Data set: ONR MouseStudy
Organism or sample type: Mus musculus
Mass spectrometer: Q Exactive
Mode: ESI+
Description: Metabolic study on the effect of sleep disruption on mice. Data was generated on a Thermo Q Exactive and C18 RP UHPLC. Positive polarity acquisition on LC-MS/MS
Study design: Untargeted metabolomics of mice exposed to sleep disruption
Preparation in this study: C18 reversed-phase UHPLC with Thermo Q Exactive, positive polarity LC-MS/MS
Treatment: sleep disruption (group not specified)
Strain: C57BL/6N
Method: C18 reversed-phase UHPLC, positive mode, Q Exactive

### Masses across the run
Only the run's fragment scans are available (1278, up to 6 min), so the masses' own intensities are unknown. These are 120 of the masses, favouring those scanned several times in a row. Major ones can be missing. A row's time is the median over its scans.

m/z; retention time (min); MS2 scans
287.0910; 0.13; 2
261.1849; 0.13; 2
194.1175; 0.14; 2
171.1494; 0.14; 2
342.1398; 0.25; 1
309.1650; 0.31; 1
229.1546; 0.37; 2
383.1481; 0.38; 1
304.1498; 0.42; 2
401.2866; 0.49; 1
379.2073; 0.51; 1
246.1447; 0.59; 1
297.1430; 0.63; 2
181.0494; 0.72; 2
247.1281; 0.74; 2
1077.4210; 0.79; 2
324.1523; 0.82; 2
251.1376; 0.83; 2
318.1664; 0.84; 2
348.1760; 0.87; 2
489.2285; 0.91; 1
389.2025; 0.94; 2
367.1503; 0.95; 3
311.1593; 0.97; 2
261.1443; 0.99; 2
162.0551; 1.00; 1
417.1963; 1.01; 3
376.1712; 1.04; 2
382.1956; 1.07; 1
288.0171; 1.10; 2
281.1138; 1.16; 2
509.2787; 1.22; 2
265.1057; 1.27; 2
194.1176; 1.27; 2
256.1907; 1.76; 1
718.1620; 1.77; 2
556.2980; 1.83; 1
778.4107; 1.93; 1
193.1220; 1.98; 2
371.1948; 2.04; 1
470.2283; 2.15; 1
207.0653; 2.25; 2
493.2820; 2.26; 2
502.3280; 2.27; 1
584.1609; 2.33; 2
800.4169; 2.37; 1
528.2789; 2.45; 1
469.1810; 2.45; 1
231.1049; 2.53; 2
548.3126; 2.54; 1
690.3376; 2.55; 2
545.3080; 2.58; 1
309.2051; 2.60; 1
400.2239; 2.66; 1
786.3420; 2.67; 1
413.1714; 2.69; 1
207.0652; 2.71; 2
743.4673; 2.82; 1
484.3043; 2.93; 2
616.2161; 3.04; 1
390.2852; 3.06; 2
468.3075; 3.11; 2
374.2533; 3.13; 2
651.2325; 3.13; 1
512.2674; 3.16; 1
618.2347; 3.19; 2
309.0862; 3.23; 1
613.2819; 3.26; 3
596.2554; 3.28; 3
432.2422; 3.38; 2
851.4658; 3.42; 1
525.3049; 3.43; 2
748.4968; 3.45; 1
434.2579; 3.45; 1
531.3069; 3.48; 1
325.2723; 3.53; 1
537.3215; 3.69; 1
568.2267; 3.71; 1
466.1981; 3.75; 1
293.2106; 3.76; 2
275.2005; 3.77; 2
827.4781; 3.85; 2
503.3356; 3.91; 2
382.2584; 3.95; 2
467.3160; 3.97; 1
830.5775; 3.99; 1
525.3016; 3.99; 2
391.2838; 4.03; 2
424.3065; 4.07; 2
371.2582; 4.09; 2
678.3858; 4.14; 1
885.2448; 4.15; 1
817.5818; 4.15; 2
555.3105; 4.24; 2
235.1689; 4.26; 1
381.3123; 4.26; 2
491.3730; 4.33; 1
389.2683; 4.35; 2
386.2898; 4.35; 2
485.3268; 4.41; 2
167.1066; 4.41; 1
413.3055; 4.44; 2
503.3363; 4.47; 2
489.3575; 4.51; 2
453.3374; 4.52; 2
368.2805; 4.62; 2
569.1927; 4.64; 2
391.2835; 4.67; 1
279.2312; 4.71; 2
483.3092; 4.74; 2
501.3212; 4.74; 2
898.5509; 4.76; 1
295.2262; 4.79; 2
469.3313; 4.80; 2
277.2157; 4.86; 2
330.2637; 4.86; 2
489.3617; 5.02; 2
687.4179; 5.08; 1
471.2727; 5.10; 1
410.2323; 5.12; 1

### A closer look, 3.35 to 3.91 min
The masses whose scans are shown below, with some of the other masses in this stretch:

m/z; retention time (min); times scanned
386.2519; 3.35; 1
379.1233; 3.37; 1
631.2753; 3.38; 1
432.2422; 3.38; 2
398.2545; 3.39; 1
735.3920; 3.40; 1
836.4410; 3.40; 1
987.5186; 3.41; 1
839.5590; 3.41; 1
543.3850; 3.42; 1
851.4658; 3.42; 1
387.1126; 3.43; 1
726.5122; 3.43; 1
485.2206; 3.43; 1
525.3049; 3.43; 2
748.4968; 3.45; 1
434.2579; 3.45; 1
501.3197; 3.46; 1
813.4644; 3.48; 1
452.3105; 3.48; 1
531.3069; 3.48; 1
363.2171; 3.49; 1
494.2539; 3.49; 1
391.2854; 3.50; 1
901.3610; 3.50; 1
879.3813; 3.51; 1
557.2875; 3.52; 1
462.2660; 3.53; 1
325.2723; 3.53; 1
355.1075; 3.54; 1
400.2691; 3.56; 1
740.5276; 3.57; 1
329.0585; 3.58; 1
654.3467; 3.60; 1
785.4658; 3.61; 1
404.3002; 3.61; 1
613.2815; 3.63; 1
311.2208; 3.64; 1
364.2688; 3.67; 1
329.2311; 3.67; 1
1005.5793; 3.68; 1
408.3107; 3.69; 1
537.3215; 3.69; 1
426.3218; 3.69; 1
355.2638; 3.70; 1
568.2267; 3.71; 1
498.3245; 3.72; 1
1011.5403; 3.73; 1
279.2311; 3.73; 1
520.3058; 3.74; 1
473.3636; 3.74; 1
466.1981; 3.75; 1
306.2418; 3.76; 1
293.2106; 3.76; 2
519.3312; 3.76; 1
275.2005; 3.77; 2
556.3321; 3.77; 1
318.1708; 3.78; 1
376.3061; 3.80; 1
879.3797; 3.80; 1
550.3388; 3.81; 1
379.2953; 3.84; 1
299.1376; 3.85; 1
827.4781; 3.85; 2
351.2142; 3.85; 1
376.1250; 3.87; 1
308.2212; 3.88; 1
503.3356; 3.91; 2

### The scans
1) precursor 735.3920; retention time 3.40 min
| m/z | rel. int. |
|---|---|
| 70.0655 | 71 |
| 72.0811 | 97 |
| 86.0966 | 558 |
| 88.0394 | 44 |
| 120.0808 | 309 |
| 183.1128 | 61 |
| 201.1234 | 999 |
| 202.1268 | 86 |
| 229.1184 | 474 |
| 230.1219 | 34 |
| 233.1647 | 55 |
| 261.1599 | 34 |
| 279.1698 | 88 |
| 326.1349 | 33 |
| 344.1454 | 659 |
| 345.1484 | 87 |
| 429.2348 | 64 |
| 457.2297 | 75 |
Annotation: Likely formula C35H54N6O11 ([M+H]+, ion C35H55N6O11+). (p = 0.98) Likely class: Polypeptides.

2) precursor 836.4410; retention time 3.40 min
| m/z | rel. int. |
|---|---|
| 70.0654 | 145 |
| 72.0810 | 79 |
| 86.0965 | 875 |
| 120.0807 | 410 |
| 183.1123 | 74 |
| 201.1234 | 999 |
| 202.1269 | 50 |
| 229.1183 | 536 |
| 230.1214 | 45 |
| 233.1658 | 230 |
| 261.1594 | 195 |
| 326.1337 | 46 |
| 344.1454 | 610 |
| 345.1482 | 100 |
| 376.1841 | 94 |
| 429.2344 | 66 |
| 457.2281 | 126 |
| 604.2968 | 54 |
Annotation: Fragment formulas: 233.1658 C14H21N2O+, 201.1234 C9H17N2O3+, 120.0807 C8H10N+, 86.0965 C5H12N+. Likely formula C39H61N7O13 ([M+H]+, ion C39H62N7O13+). (p = 0.93) Likely class: Polypeptides.

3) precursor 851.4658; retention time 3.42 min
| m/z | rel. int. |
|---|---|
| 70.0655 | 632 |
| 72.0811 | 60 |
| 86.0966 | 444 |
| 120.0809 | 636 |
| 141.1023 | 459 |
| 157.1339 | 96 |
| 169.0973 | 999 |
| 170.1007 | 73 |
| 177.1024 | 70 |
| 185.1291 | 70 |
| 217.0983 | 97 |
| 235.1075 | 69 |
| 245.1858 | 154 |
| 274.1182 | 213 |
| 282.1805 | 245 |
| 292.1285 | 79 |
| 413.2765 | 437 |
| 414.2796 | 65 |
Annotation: Assigned product ions: 282.1805 C14H24N3O3+, 169.0973 C8H13N2O2+, 141.1023 C7H13N2O+, 120.0809 C8H10N+, 86.0966 C5H12N+, 70.0655 C4H8N+. Ion formula C43H63N8O10+; adduct and structure open. (p = 0.90)

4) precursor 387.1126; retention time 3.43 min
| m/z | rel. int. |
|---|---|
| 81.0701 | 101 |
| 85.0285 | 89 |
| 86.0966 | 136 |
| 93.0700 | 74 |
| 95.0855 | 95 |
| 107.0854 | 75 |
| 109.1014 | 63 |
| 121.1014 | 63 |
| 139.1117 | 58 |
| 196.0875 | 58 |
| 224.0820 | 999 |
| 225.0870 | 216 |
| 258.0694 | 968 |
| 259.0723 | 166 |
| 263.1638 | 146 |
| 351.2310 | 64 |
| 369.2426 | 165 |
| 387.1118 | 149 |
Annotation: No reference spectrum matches. Formula candidates: C18H19N4O4S+ 0.11. Mass differences fit C5H7NO3 to 258.0694. Fragments with one fitting formula: 107.0854 C8H11+, 95.0855 C7H11+, 86.0966 C5H12N+, 85.0285 C4H5O2+, 81.0701 C6H9+.

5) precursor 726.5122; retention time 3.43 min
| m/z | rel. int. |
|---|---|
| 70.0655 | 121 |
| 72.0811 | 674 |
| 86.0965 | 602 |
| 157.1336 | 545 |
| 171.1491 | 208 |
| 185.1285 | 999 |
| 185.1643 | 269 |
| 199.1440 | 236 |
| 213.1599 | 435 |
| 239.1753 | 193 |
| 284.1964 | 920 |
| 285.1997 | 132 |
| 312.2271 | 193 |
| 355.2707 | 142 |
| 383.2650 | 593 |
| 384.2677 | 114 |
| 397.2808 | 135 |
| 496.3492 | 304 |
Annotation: Likely formula C36H67N7O8 ([M+H]+, ion C36H68N7O8+). (p = 0.98) Likely class: Carboxylic acids and derivatives.

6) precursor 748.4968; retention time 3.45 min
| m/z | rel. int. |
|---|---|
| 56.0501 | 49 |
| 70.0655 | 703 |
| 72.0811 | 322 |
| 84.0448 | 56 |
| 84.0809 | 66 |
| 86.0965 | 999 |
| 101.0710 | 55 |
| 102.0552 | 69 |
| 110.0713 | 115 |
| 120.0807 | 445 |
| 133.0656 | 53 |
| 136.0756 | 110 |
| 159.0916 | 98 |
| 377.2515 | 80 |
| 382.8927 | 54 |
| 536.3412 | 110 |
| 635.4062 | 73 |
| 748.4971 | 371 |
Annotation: Comes out with scan 5, and the two masses fit one molecule, C36H67N7O8, as [M+H]+ there and [M+Na]+ here. That would make the ion C36H67N7NaO8+.

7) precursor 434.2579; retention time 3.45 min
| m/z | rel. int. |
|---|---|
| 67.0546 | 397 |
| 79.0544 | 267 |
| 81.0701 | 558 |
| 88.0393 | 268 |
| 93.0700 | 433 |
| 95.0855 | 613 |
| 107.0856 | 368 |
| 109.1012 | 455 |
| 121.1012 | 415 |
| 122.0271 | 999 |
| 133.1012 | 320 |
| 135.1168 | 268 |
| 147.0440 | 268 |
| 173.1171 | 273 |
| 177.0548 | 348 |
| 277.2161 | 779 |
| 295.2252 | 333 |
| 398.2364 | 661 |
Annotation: Assigned ions: 398.2364 C21H36NO4S+, 277.2161 C18H29O2+, 122.0271 C3H8NO2S+, 95.0855 C7H11+. Likely formula C21H39NO6S ([M+H]+, ion C21H40NO6S+). (p = 0.94)

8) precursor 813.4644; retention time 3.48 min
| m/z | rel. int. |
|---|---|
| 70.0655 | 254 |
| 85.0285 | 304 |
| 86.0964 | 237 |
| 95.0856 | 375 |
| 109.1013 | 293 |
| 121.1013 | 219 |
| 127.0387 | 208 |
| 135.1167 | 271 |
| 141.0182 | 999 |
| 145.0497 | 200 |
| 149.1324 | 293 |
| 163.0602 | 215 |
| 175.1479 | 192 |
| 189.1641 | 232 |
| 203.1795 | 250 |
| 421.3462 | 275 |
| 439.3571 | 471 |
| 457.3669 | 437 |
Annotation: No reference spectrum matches. No formula scored well. Fragments with one fitting formula: 149.1324 C11H17+, 135.1167 C10H15+, 109.1013 C8H13+, 95.0856 C7H11+, 85.0285 C4H5O2+.

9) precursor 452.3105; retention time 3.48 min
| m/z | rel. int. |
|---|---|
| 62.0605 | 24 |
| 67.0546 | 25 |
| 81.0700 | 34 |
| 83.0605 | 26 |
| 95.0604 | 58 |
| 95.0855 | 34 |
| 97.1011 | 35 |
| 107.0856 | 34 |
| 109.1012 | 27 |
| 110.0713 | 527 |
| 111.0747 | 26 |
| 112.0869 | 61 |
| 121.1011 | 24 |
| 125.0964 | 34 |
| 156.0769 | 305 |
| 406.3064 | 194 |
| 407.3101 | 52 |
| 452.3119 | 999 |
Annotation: Likely formula C24H41N3O5 ([M+H]+, ion C24H42N3O5+). (p = 0.88). Likely class: Carboxylic acids and derivatives.
Structure candidates for C24H41N3O5 [M+H]+, most likely first: 0.09 O=C(O)CCCCCCCCCCCCCCCCC(=O)NC(Cc1cnc[nH]1)C(=O)O (in silico); 0.05 O=C(CCCCCCCC1OC1CCCCCCCCO)NC(Cc1cnc[nH]1)C(=O)O (in silico); 0.86 something else

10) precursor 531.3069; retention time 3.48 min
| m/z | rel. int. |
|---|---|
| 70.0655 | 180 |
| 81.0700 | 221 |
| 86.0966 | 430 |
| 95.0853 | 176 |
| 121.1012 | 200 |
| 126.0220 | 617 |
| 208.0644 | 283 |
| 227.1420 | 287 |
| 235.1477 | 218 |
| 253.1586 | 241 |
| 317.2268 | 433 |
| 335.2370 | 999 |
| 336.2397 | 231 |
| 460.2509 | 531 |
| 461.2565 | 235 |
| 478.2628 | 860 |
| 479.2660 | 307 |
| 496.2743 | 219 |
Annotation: [M+NH4]+ of C26H43NO7S; a weak lead is 7-oxo-taurodeoxycholate, CC(CCC(=O)NCCS(=O)(=O)O)C1CCC2C3C(=O)CC4CC(O)CCC4(C)C3CC(O)C12C or something close to it. (p = 0.50). Likely class: Steroids and steroid derivatives.
Structure candidates for C26H43NO7S [M+NH4]+, most likely first: 0.39 7-oxo-taurodeoxycholate, CC(CCC(=O)NCCS(=O)(=O)O)C1CCC2C3C(=O)CC4CC(O)CCC4(C)C3CC(O)C12C; 0.61 something else

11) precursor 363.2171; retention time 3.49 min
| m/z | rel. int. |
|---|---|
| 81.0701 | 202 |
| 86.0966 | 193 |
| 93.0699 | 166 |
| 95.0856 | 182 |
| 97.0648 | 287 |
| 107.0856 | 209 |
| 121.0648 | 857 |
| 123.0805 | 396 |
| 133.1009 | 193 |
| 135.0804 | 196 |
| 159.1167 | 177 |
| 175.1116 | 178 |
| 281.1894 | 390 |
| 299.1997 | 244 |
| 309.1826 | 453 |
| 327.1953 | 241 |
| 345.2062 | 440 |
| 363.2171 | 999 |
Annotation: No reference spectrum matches. Formula candidates: C22H27N4O+ 0.37. Mass differences fit H2O to 345.2062, 2 H2O to 327.1953. Fragments with one fitting formula: 133.1009 C10H13+, 107.0856 C8H11+, 95.0856 C7H11+, 86.0966 C5H12N+, 81.0701 C6H9+. Possible markers: 86.0966 (leucine or isoleucine immonium).

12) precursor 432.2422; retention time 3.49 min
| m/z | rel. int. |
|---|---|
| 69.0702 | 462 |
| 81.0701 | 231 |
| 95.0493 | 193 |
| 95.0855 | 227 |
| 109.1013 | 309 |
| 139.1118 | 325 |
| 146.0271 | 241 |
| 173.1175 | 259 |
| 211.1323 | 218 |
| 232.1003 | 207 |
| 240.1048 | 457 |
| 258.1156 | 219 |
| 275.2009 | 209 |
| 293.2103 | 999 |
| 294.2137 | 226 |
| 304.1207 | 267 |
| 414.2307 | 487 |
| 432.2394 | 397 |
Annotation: Tentative composition C21H38NO6S+. This scan alone may not settle the call. (p = 0.68)

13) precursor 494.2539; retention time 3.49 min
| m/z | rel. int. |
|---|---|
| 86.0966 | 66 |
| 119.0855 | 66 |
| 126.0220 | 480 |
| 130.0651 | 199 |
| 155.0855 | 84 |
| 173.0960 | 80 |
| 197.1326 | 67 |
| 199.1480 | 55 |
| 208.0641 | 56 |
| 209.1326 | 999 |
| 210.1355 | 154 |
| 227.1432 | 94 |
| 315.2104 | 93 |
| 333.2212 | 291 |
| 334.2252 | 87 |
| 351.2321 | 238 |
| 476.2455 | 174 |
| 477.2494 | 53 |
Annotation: Ion formula C26H40NO6S+; adduct and structure open. (p = 0.97). Likely class: Steroids and steroid derivatives.
Structure candidates, most likely first: 0.12 CC(CCC(=O)NCCS(=O)(=O)O)C1CCC2C3C(O)CC4=CC(=O)CCC4(C)C3CC(O)C12C as [M+H-H2O]+ (in silico); 0.09 CC(CCC(=O)NCCS(=O)(=O)O)C1CCC2C3C=CC4=CC(=O)CCC4(C)C3CC(O)C12C as [M+H]+ (in silico); 0.79 something else

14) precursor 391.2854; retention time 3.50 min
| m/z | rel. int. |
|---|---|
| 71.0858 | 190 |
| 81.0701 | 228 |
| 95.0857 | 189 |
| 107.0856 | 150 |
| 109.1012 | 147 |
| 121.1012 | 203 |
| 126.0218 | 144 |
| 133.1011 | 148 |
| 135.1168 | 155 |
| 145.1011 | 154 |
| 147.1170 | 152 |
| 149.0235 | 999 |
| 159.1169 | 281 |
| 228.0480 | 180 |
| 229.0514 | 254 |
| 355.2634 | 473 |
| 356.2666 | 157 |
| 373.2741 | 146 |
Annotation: Assigned product ions: 355.2634 C24H35O2+, 149.0235 C8H5O3+. Tentative composition C24H39O4+. (p = 0.69). Likely class: Steroids and steroid derivatives.
Structure candidates for C24H38O4 [M+H]+, most likely first: 0.18 3beta,7beta-Dihydroxychol-5-en-24-oic Acid, CC(CCC(=O)O)C1CCC2C3C(O)C=C4CC(O)CCC4(C)C3CCC12C; 0.16 3beta,6beta-Dihydroxychol-4-en-24-oic Acid, CC(CCC(=O)O)C1CCC2C3CC(O)C4=CC(O)CCC4(C)C3CCC12C; 0.05 3beta-Hydroxy-11-oxo-5beta-cholan-24-oic Acid, CC(CCC(=O)O)C1CCC2C3CCC4CC(O)CCC4(C)C3C(=O)CC12C; 0.04 CC(CCC(=O)O)C1CCC2C3CCC4=CC(O)CCC4(C)C3(O)CCC12C; 0.04 CC(CCC(=O)O)C1CCC2C3C4OC4C4CC(O)CCC4(C)C3CCC12C; 0.53 something else

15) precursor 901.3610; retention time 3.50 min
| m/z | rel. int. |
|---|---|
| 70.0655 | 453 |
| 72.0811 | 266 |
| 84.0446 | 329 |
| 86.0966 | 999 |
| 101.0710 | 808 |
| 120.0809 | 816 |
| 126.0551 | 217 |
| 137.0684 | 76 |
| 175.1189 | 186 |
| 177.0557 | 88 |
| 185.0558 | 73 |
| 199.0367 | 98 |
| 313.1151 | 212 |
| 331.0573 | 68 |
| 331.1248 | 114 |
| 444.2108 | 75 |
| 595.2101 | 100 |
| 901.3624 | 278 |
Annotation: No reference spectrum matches. No formula scored well. Fragments with one fitting formula: 120.0809 C8H10N+, 101.0710 C4H9N2O+, 86.0966 C5H12N+, 84.0446 C4H6NO+, 70.0655 C4H8N+. Possible markers: 120.0809 (phenylalanine immonium), 86.0966 (leucine or isoleucine immonium), 84.0446 (glutamate or glutamine fragment).

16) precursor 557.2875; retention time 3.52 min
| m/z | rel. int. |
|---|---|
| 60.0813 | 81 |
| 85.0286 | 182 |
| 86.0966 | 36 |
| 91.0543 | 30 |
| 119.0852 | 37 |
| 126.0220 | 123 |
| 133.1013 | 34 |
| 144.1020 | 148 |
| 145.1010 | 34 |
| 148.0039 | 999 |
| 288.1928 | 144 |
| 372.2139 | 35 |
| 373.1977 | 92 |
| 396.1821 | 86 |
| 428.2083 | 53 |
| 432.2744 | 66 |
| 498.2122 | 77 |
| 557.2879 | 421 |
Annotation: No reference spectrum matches. No formula scored well. Fragments with one fitting formula: 85.0286 C4H5O2+, 60.0813 C3H10N+. Possible markers: 85.0286 (the acylcarnitine marker).

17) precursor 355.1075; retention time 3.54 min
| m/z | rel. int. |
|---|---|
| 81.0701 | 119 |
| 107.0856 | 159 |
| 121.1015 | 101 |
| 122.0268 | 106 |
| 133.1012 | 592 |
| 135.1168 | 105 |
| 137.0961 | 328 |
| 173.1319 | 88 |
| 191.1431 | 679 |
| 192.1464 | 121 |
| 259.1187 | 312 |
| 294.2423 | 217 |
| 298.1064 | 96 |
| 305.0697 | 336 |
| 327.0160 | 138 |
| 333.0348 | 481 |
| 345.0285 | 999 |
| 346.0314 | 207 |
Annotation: Likely formula C14H18N4O5S ([M+H]+, ion C14H19N4O5S+). This scan alone may not settle the call. (p = 0.90)

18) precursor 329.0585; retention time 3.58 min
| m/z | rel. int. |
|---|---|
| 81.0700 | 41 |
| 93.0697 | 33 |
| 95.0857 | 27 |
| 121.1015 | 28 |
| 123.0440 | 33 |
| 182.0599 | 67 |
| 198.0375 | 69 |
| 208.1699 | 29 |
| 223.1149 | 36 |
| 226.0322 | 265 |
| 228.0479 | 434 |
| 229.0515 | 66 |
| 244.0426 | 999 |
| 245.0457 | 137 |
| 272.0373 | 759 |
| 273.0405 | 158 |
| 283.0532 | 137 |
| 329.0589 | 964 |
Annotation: Likely formula C16H12N2O4S ([M+H]+, ion C16H13N2O4S+). (p = 0.99) Likely class: Carboxylic acids and derivatives.

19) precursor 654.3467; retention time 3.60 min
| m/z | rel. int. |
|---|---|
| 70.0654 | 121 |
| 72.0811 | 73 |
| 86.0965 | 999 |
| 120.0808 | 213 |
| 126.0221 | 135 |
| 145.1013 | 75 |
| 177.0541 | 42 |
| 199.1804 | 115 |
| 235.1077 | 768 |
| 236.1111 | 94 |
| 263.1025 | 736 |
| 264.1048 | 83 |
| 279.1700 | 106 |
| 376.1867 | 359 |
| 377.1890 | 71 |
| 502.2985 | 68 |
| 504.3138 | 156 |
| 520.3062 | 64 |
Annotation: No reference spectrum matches. No formula scored well. Fragments with one fitting formula: 145.1013 C11H13+, 120.0808 C8H10N+, 86.0965 C5H12N+, 72.0811 C4H10N+, 70.0654 C4H8N+. Possible markers: 120.0808 (phenylalanine immonium), 86.0965 (leucine or isoleucine immonium).

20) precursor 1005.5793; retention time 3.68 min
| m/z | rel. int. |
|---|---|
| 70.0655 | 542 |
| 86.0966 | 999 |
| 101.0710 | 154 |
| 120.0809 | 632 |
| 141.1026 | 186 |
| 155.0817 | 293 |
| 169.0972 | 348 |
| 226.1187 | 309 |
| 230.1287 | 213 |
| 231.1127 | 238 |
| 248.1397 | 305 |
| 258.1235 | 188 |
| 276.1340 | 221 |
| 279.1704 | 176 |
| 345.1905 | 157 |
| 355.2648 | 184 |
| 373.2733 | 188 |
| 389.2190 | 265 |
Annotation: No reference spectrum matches. No formula scored well. Fragments with one fitting formula: 141.1026 C7H13N2O+, 120.0809 C8H10N+, 101.0710 C4H9N2O+, 86.0966 C5H12N+, 70.0655 C4H8N+. Possible markers: 120.0809 (phenylalanine immonium), 86.0966 (leucine or isoleucine immonium), 70.0655 (proline immonium).

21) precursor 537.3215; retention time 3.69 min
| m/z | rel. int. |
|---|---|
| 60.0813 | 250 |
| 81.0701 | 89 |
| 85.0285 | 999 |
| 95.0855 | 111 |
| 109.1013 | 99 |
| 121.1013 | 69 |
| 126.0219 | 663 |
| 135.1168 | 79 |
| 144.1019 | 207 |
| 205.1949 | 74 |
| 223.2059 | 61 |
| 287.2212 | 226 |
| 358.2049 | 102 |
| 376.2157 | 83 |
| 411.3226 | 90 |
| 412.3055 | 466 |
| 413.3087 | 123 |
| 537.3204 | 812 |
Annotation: Peaks explained: 412.3055 C23H42NO5+, 126.0219 C2H8NO3S+, 85.0285 C4H5O2+. Likely formula C25H48N2O8S ([M+H]+, ion C25H49N2O8S+). (p = 0.98). Likely class: Fatty Acyls.
Structure candidates for C25H48N2O8S [M+H]+, most likely first: 0.21 C[N+](C)(C)CC(CC(=O)[O-])OC(=O)CCCCCCCCCCCCCCC(=O)NCCS(=O)(=O)O (in silico); 0.79 something else

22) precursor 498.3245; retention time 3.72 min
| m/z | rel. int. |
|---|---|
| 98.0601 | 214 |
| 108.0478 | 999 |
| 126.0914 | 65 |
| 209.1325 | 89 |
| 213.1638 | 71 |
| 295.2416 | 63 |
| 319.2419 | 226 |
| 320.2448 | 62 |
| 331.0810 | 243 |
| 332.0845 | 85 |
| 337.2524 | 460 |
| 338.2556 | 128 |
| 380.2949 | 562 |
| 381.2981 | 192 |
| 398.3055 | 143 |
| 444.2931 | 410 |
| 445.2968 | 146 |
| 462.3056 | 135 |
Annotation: Tentatively CC(CCC(=O)NCCS(C)=O)C1CCC2C3C(O)CC4CC(O)CCC4(C)C3CC(O)C12C (C27H47NO5S, [M+H]+). (p = 0.56). Likely class: Steroids and steroid derivatives.
Structure candidates for C27H47NO5S [M+H]+, most likely first: 0.56 CC(CCC(=O)NCCS(C)=O)C1CCC2C3C(O)CC4CC(O)CCC4(C)C3CC(O)C12C; 0.44 something else

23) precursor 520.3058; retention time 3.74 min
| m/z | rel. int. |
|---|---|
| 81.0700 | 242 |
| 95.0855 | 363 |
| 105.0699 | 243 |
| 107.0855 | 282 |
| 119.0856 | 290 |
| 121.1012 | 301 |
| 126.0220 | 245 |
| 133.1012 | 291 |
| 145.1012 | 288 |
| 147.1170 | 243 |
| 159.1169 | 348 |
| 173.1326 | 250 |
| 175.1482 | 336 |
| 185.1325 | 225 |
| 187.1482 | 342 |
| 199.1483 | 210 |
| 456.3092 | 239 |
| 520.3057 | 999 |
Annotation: Elutes with scan 22, and the two masses fit one molecule, C27H47NO5S, as [M+H]+ there and [M+Na]+ here. Without that clue: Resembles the [M+H-H2O]+ spectrum of (((3b)-3-hydroxy-24-oxocholan-5-en-24-yl)amino)ethanesulfonic acid (CC(CCC(=O)NCCS(=O)(=O)O)C1CCC2C3CC=C4CC(O)CCC4(C)C3CCC12C, m/z 464.2829); the precursor differs by +C3H4O. (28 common, 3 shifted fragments) Ion formula C29H46NO5S+. The scaffold is a hypothesis.

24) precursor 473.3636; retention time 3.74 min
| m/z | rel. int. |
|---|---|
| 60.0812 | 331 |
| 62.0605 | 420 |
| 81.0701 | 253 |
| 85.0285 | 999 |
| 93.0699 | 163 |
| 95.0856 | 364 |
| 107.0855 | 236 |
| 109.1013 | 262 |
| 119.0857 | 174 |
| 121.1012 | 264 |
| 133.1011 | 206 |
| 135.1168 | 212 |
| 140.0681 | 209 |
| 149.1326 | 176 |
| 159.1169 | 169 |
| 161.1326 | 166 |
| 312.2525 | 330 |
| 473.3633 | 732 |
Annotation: Ion formula C30H49O4+; adduct and structure open. (p = 0.99)

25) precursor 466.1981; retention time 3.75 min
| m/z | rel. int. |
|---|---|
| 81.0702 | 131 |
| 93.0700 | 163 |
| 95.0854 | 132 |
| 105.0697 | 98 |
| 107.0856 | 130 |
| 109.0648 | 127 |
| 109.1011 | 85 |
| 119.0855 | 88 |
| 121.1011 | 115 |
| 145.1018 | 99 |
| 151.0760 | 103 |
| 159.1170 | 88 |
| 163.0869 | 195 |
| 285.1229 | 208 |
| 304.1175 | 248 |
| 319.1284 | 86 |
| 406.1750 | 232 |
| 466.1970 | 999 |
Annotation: Tentative composition C25H28N3O6+. This scan alone may not settle the call. (p = 0.79)

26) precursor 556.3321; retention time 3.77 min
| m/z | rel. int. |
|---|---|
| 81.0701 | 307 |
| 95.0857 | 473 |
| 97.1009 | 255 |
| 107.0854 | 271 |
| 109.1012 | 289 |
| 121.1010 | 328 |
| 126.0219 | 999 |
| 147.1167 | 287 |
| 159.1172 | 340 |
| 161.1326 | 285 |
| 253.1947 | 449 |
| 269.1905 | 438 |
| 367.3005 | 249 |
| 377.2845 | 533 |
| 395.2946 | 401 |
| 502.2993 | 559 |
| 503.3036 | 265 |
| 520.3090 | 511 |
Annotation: Likely formula C29H49NO7S ([M+H]+, ion C29H50NO7S+). (p = 0.85) Likely class: Steroids and steroid derivatives.

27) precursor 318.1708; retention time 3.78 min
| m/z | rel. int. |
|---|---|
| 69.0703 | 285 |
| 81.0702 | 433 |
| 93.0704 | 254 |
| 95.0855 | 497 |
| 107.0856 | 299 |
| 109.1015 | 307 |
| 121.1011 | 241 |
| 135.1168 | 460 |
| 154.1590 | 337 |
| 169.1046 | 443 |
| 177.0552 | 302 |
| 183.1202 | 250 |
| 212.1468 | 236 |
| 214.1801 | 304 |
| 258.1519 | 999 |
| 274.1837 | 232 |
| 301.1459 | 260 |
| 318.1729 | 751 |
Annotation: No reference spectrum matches. No formula scored well. Mass differences fit NH3 to 301.1459. Fragments with one fitting formula: 154.1590 C10H20N+, 135.1168 C10H15+, 109.1015 C8H13+, 95.0855 C7H11+, 81.0702 C6H9+.

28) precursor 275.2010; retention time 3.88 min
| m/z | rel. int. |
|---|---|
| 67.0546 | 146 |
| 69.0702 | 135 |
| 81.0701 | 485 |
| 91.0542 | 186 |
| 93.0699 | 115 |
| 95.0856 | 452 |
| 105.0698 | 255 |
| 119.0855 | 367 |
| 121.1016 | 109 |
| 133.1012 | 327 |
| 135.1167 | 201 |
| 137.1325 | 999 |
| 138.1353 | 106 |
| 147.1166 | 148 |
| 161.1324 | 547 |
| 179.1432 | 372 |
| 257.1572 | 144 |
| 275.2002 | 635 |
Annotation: Fragments: 161.1324 C12H17+, 137.1325 C10H17+, 81.0701 C6H9+. Ion formula C18H27O2+; adduct and structure open. (p = 1.00)

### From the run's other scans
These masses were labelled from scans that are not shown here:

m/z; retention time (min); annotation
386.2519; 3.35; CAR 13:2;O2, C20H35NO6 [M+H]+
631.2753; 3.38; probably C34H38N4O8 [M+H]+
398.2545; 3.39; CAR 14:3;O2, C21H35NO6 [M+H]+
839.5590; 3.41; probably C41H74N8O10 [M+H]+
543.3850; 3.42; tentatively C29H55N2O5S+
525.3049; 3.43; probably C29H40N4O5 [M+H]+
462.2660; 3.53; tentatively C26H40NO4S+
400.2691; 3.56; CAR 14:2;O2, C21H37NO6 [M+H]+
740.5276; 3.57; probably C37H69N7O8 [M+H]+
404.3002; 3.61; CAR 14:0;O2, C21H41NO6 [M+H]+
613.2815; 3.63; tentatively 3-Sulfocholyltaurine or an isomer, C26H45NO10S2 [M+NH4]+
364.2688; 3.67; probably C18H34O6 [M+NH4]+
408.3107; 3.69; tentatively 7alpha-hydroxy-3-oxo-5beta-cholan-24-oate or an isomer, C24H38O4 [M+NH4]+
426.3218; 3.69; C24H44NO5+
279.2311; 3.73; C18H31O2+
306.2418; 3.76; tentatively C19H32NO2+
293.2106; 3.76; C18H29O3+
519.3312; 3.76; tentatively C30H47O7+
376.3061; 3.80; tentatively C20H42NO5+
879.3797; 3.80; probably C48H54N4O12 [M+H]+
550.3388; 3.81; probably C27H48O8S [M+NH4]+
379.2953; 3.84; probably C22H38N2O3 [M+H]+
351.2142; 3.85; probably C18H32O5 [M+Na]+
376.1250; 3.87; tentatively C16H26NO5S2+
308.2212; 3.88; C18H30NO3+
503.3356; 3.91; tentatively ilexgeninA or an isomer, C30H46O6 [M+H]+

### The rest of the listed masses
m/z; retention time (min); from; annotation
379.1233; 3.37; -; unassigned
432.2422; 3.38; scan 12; tentatively C21H38NO6S+
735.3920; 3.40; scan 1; probably C35H54N6O11 [M+H]+
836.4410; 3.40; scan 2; probably C39H61N7O13 [M+H]+
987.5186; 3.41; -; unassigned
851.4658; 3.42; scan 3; C43H63N8O10+
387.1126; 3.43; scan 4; unassigned
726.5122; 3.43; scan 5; probably C36H67N7O8 [M+H]+
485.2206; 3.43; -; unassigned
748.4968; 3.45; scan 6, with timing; probably [M+Na]+ of the molecule that gives 726.5122 (C36H67N7O8)
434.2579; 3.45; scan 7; probably C21H39NO6S [M+H]+
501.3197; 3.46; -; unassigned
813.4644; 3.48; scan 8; unassigned
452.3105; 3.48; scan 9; probably C24H41N3O5 [M+H]+
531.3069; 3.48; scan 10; tentatively 7-oxo-taurodeoxycholate or an isomer, C26H43NO7S [M+NH4]+
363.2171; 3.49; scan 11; unassigned
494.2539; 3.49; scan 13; C26H40NO6S+
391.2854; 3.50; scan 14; tentatively C24H39O4+
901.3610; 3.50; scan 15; unassigned
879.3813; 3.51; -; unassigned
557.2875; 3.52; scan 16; unassigned
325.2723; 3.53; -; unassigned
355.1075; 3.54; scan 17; probably C14H18N4O5S [M+H]+
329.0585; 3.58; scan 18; probably C16H12N2O4S [M+H]+
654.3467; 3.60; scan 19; unassigned
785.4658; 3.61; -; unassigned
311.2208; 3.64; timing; probably [M+H-2H2O]+ of the molecule that gives 364.2688 (C18H34O6)
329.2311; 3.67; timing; probably [M+H-H2O]+ of the molecule that gives 364.2688 (C18H34O6)
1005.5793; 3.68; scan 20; unassigned
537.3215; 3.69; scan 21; probably C25H48N2O8S [M+H]+
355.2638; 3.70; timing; probably [M+H-2H2O]+ of the molecule that gives 408.3107 (tentatively 7alpha-hydroxy-3-oxo-5beta-cholan-24-oate or an isomer)
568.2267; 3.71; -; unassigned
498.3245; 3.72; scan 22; tentatively CC(CCC(=O)NCCS(C)=O)C1CCC2C3C(O)CC4CC(O)CCC4(C)C3CC(O)C12C, C27H47NO5S [M+H]+
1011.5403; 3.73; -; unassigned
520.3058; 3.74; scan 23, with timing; C29H46NO5S+, though it may just be [M+Na]+ of the molecule that gives 498.3245 (C27H47NO5S)
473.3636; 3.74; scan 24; C30H49O4+
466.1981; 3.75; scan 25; tentatively C25H28N3O6+
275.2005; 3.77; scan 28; C18H27O2+
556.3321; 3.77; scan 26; probably C29H49NO7S [M+H]+
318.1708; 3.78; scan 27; unassigned
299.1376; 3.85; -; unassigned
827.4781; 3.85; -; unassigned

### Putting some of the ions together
- At 3.43 min, 2 masses probably come from one molecule, C36H67N7O8: 726.5122 [M+H]+ and 748.4968 [M+Na]+.
- At 3.67 min, 3 masses probably come from one molecule, C18H34O6: 364.2688 [M+NH4]+, 329.2311 [M+H-H2O]+ and 311.2208 [M+H-2H2O]+.
- At 3.69 min, 2 masses probably come from one molecule, tentatively 7alpha-hydroxy-3-oxo-5beta-cholan-24-oate or an isomer (C24H38O4): 408.3107 [M+NH4]+ and 355.2638 [M+H-2H2O]+.